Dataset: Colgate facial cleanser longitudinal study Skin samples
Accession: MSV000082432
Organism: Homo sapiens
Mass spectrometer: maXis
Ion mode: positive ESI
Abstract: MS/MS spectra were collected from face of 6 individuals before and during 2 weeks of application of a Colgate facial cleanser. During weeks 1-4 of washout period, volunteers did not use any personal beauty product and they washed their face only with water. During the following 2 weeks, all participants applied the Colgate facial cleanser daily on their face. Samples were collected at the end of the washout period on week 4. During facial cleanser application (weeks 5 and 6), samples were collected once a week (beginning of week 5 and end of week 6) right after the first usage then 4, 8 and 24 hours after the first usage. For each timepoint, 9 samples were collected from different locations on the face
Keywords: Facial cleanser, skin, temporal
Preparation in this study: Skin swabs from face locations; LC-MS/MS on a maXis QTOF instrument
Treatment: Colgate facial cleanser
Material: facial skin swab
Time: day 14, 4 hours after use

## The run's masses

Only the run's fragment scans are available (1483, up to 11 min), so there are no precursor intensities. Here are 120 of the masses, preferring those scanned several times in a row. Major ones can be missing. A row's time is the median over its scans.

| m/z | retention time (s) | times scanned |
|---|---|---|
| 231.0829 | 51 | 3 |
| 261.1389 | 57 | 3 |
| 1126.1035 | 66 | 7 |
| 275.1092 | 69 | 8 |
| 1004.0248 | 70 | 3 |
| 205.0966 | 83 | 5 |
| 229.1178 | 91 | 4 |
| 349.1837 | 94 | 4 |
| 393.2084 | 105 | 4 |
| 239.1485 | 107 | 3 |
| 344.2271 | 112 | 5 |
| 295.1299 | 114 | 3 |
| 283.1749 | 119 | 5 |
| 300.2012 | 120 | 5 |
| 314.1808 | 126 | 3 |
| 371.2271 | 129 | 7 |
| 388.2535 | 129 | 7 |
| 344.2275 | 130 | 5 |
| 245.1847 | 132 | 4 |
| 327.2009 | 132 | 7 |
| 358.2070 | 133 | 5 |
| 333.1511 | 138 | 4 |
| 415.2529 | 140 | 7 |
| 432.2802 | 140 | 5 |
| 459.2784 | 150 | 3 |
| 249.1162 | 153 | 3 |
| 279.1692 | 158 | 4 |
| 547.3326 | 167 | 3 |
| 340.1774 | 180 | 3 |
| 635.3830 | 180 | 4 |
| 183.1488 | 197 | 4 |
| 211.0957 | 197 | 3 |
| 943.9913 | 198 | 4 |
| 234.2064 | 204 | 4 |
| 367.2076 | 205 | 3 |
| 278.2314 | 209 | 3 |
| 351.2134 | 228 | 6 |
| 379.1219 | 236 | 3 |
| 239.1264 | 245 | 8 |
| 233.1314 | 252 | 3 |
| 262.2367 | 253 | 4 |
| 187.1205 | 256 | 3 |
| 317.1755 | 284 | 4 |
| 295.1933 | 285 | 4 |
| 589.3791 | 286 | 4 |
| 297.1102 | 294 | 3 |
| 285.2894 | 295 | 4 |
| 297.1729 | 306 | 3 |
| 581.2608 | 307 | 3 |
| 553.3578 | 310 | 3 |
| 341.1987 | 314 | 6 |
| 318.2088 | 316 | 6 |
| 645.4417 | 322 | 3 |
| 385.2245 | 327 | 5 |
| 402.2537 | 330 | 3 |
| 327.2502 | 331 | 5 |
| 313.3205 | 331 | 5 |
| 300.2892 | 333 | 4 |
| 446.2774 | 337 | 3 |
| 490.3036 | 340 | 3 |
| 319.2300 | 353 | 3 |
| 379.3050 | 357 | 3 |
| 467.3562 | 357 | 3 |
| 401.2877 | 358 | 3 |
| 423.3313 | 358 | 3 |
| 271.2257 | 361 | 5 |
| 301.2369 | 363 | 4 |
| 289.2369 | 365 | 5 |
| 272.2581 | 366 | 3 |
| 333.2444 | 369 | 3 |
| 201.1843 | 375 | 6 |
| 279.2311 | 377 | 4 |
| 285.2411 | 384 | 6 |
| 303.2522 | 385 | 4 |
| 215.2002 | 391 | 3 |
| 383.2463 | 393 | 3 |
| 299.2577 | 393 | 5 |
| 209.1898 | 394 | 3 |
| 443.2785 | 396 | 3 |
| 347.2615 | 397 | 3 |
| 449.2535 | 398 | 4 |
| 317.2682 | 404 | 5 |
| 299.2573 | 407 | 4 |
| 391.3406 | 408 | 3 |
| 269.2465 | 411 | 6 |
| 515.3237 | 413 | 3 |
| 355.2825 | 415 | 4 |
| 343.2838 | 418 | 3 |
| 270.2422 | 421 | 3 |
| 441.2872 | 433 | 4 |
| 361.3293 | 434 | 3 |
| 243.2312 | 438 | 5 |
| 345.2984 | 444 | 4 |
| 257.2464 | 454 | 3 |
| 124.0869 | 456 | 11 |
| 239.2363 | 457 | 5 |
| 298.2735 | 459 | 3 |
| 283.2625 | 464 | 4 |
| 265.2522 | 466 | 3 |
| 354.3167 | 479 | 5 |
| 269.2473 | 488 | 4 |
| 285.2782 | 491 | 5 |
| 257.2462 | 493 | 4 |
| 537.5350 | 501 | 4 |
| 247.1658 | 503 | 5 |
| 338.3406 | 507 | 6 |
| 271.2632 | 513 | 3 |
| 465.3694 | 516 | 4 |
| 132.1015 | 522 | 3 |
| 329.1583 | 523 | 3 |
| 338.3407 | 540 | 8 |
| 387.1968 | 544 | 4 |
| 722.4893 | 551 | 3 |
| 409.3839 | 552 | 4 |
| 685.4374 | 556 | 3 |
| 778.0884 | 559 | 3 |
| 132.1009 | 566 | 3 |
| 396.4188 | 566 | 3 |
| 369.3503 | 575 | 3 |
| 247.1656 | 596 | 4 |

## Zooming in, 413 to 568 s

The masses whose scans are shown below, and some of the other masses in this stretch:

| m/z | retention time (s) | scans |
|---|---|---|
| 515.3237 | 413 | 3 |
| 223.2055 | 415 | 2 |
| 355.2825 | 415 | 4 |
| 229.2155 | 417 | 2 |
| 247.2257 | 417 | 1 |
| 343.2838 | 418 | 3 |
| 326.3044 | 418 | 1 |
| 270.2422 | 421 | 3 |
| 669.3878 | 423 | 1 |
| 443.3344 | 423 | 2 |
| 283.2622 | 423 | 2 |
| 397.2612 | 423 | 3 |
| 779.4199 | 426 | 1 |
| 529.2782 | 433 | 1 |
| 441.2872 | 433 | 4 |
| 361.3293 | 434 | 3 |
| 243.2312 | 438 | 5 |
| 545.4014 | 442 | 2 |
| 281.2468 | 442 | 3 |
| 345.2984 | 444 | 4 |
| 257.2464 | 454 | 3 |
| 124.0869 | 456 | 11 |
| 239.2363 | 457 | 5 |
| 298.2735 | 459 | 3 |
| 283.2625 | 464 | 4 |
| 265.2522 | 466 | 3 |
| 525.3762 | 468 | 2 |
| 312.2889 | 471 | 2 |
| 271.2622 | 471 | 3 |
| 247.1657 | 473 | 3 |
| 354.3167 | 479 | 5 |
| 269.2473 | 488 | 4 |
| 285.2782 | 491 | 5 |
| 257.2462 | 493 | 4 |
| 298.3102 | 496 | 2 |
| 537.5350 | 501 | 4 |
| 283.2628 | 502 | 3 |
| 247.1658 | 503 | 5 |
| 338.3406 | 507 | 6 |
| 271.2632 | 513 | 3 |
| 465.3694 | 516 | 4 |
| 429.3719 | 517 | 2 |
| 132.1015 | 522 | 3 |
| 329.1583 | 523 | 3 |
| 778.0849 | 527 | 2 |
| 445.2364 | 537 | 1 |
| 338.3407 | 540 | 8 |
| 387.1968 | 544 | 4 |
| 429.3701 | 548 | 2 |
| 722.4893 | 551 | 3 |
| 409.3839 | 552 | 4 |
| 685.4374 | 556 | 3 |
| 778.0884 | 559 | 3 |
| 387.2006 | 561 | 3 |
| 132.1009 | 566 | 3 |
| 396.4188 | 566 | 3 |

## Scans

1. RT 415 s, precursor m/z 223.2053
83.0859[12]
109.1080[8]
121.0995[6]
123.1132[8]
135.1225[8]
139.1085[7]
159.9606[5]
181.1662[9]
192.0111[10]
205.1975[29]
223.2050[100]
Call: Composition C15H27O+; not identified further.

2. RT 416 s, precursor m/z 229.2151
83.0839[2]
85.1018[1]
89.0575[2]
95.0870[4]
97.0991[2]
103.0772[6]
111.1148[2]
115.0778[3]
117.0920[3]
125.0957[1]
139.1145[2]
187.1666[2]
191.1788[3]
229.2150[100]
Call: C14H29O2+; most likely C14H28O2 as [M+H]+. No structure assigned.

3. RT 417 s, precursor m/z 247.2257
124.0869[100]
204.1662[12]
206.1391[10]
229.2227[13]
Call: Best ion formula, uncertain: C14H31O3+. This scan alone may not settle the call.

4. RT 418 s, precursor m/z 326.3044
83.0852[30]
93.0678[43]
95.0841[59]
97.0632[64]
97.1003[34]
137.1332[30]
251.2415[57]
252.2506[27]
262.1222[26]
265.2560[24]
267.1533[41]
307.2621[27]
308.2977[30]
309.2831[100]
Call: By mass alone: 137.1332 C10H17+, 97.1003 C7H13+, 83.0852 C6H11+. No formula scored well. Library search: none.

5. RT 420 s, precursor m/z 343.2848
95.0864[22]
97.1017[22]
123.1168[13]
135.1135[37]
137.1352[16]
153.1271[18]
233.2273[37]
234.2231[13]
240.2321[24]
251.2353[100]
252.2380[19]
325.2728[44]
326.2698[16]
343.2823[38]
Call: A weak lead: MG 17:1, C20H38O4, [M+H]+.
Fragment ions:
  95.0864 C7H11+
  97.1017 C7H13+
  123.1168 C9H15+
  153.1271 C10H17O+ loss of C10H22O3
  233.2273 C17H29+
  251.2353 C17H31O+ loss of C3H8O3
  325.2728 C20H37O3+ loss of H2O
  343.2823 precursor

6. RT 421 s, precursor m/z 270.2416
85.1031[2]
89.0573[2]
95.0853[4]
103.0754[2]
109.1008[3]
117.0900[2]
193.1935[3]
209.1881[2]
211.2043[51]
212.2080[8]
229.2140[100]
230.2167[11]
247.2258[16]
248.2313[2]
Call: Best ion formula, uncertain: C16H32NO2+.
Fragment ions:
  211.2043 C14H27O+ loss of C2H5NO
  229.2140 C14H29O2+ loss of C2H3N

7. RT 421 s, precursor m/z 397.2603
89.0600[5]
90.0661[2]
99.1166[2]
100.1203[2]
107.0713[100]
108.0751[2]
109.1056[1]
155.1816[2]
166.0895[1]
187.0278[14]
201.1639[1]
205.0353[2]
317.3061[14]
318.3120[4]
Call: [M+H]+ of C19H40O6S; a weak lead is 2-(2-pentadecoxyethoxy)ethyl hydrogen sulfate, CCCCCCCCCCCCCCCOCCOCCOS(=O)(=O)O or something close to it.
Fragment ions:
  89.0600 C4H9O2+
  107.0713 C4H11O3+
  187.0278 C4H11O6S+
  317.3061 C19H41O3+ loss of SO3

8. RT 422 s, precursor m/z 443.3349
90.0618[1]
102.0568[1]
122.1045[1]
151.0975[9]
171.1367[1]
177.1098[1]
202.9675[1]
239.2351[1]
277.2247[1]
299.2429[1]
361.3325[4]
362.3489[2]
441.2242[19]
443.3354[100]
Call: Composition C23H48NaO6+; not identified further. This ion alone may not settle the call.

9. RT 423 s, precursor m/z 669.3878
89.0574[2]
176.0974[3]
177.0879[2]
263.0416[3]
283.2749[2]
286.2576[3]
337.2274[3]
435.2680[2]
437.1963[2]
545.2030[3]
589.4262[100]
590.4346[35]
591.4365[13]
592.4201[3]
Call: Best ion formula, uncertain: C30H62NaO12S+. This scan alone may not settle the call.
Structure candidates for C30H62O12S [M+Na]+, most likely first:
  CCCCCCCCCCCCCCOCCOCCOCCOCCOCCOCCOCCOCCOS(=O)(=O)O: 32%
  other: 68%
Fragment ions:
  589.4262 C30H62NaO9+ loss of SO3

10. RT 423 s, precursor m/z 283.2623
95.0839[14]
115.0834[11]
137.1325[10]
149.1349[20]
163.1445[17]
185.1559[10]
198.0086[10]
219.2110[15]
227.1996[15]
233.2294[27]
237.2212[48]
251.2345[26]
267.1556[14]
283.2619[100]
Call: Composition C18H35O2+; not identified further.

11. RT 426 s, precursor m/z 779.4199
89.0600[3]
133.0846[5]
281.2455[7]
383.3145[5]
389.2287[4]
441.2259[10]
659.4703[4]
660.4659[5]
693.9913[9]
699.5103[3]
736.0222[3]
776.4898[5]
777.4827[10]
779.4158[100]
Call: By mass alone: 89.0600 C4H9O2+. No formula scored well. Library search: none.

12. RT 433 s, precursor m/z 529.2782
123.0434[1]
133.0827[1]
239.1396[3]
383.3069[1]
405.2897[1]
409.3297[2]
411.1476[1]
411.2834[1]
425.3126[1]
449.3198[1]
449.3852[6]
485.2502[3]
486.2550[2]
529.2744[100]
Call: Neutral losses: SO3 to 449.3198. No formula scored well. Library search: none.

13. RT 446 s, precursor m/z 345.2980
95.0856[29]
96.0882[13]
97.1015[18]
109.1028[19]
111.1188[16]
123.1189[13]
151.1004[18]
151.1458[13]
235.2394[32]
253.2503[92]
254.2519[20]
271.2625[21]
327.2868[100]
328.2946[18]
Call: A weak lead: MG 17:0, C20H40O4, [M+H]+.
Fragment ions:
  95.0856 C7H11+
  97.1015 C7H13+
  253.2503 C17H33O+ loss of C3H8O3
  271.2625 C17H35O2+ loss of C3H6O2
  327.2868 C20H39O3+ loss of H2O

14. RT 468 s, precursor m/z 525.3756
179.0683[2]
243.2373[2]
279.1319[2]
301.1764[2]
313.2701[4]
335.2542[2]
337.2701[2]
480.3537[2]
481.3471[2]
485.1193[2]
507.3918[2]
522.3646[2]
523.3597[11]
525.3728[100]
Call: Neutral losses: CH3NO to 480.3537. No formula scored well. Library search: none.

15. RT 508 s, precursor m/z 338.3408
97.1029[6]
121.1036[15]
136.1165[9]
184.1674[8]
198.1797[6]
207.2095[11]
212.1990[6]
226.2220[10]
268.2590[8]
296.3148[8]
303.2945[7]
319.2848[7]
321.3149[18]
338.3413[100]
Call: C22H44NO+; most likely C22H43NO as [M+H]+. No structure assigned.

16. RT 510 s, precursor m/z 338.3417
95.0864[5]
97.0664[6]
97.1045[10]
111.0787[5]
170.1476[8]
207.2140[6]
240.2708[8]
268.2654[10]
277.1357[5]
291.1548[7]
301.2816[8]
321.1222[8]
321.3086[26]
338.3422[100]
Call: Composition C22H44NO+; not identified further. This scan alone may not settle the call.

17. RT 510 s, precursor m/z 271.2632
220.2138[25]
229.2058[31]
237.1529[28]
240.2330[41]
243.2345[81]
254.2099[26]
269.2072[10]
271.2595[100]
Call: Best ion formula, uncertain: C17H35O2+.

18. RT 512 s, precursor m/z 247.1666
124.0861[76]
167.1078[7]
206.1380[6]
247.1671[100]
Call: Best ion formula, uncertain: C12H19N6+. This scan alone may not settle the call.
Fragment ions:
  124.0861 C6H10N3+ loss of C6H9N3
  206.1380 C10H16N5+ loss of C2H3N
  247.1671 precursor

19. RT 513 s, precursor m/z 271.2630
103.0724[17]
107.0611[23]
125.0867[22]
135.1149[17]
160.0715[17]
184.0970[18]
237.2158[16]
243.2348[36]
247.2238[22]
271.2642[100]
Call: Best ion formula, uncertain: C17H35O2+.

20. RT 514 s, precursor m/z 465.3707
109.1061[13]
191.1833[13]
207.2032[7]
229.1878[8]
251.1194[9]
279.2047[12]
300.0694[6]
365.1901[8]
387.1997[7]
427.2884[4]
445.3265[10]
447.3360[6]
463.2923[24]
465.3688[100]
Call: Composition C30H50NaO2+; not identified further. This ion alone may not settle the call.

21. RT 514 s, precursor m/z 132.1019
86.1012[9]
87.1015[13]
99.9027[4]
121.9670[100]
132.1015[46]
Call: Composition C6H14NO2+; not identified further. Much of the strong signal is not assigned to this ion.

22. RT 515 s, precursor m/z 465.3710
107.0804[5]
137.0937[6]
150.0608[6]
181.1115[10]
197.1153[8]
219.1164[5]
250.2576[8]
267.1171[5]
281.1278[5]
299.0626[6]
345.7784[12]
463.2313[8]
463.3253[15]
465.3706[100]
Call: Best ion formula, uncertain: C30H50NaO2+. This ion alone may not settle the call.

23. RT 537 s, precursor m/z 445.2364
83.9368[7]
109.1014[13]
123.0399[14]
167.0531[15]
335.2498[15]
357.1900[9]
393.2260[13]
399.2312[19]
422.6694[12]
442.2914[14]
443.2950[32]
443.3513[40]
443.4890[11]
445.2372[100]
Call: Neutral losses: CH2O2 to 399.2312. By mass alone: 109.1014 C8H13+. No formula scored well. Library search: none.

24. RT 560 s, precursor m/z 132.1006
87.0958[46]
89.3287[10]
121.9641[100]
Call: Best ion formula, uncertain: C6H14NO2+. This scan alone may not settle the call. Much of the strong signal is not assigned to this ion.

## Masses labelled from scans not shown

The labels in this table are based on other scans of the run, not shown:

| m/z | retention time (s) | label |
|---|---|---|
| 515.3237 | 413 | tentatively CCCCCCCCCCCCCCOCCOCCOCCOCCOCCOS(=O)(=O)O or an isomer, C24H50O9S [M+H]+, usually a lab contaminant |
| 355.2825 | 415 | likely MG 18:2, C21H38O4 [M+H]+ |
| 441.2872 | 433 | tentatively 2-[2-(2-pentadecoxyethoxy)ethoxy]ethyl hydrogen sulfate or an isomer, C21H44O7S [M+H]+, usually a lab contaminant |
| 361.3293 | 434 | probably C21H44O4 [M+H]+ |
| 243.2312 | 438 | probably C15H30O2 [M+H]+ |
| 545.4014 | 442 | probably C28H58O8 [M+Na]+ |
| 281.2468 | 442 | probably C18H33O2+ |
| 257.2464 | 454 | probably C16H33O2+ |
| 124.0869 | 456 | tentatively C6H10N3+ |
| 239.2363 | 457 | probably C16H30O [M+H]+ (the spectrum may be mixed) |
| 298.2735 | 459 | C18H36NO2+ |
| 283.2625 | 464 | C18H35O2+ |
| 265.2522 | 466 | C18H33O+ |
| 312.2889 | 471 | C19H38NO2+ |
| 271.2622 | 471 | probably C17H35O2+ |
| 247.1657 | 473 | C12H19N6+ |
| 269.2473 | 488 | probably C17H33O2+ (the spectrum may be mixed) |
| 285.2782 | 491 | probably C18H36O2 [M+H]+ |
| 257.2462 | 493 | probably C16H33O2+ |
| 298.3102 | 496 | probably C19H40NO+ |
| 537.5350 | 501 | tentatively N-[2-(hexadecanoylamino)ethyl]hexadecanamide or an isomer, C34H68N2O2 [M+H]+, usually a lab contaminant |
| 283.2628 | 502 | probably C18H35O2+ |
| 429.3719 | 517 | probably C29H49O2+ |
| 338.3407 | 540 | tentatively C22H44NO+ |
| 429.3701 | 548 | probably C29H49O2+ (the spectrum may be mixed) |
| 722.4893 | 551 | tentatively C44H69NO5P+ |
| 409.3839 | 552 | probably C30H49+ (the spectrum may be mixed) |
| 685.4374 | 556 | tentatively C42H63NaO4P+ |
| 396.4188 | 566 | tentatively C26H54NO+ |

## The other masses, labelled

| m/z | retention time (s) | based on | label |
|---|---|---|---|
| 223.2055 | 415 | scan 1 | probably C15H27O+ |
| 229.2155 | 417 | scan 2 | probably C14H28O2 [M+H]+ |
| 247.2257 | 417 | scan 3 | tentatively C14H31O3+ |
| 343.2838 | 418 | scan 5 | tentatively MG 17:1, C20H38O4 [M+H]+ |
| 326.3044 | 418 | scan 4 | unlabelled |
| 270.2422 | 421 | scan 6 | tentatively C16H32NO2+ |
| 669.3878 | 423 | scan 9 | tentatively C30H62NaO12S+ |
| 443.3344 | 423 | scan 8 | probably C23H48NaO6+ |
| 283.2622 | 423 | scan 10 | probably C18H35O2+ |
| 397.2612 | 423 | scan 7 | tentatively 2-(2-pentadecoxyethoxy)ethyl hydrogen sulfate or an isomer, C19H40O6S [M+H]+, usually a lab contaminant |
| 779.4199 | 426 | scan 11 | unlabelled |
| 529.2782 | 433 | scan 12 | unlabelled |
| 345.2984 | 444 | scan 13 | tentatively MG 17:0, C20H40O4 [M+H]+ |
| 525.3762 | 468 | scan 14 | unlabelled |
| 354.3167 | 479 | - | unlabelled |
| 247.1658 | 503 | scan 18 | tentatively C12H19N6+ |
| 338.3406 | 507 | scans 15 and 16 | probably C22H43NO [M+H]+ |
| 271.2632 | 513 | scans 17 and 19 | tentatively C17H35O2+ |
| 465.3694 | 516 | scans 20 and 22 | probably C30H50NaO2+ |
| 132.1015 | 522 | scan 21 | probably C6H14NO2+ (the spectrum may be mixed) |
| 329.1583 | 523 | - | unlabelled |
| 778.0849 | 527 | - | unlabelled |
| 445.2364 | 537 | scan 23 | unlabelled |
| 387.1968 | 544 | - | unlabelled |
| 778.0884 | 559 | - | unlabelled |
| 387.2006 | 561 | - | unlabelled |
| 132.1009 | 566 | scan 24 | tentatively C6H14NO2+ (the spectrum may be mixed) |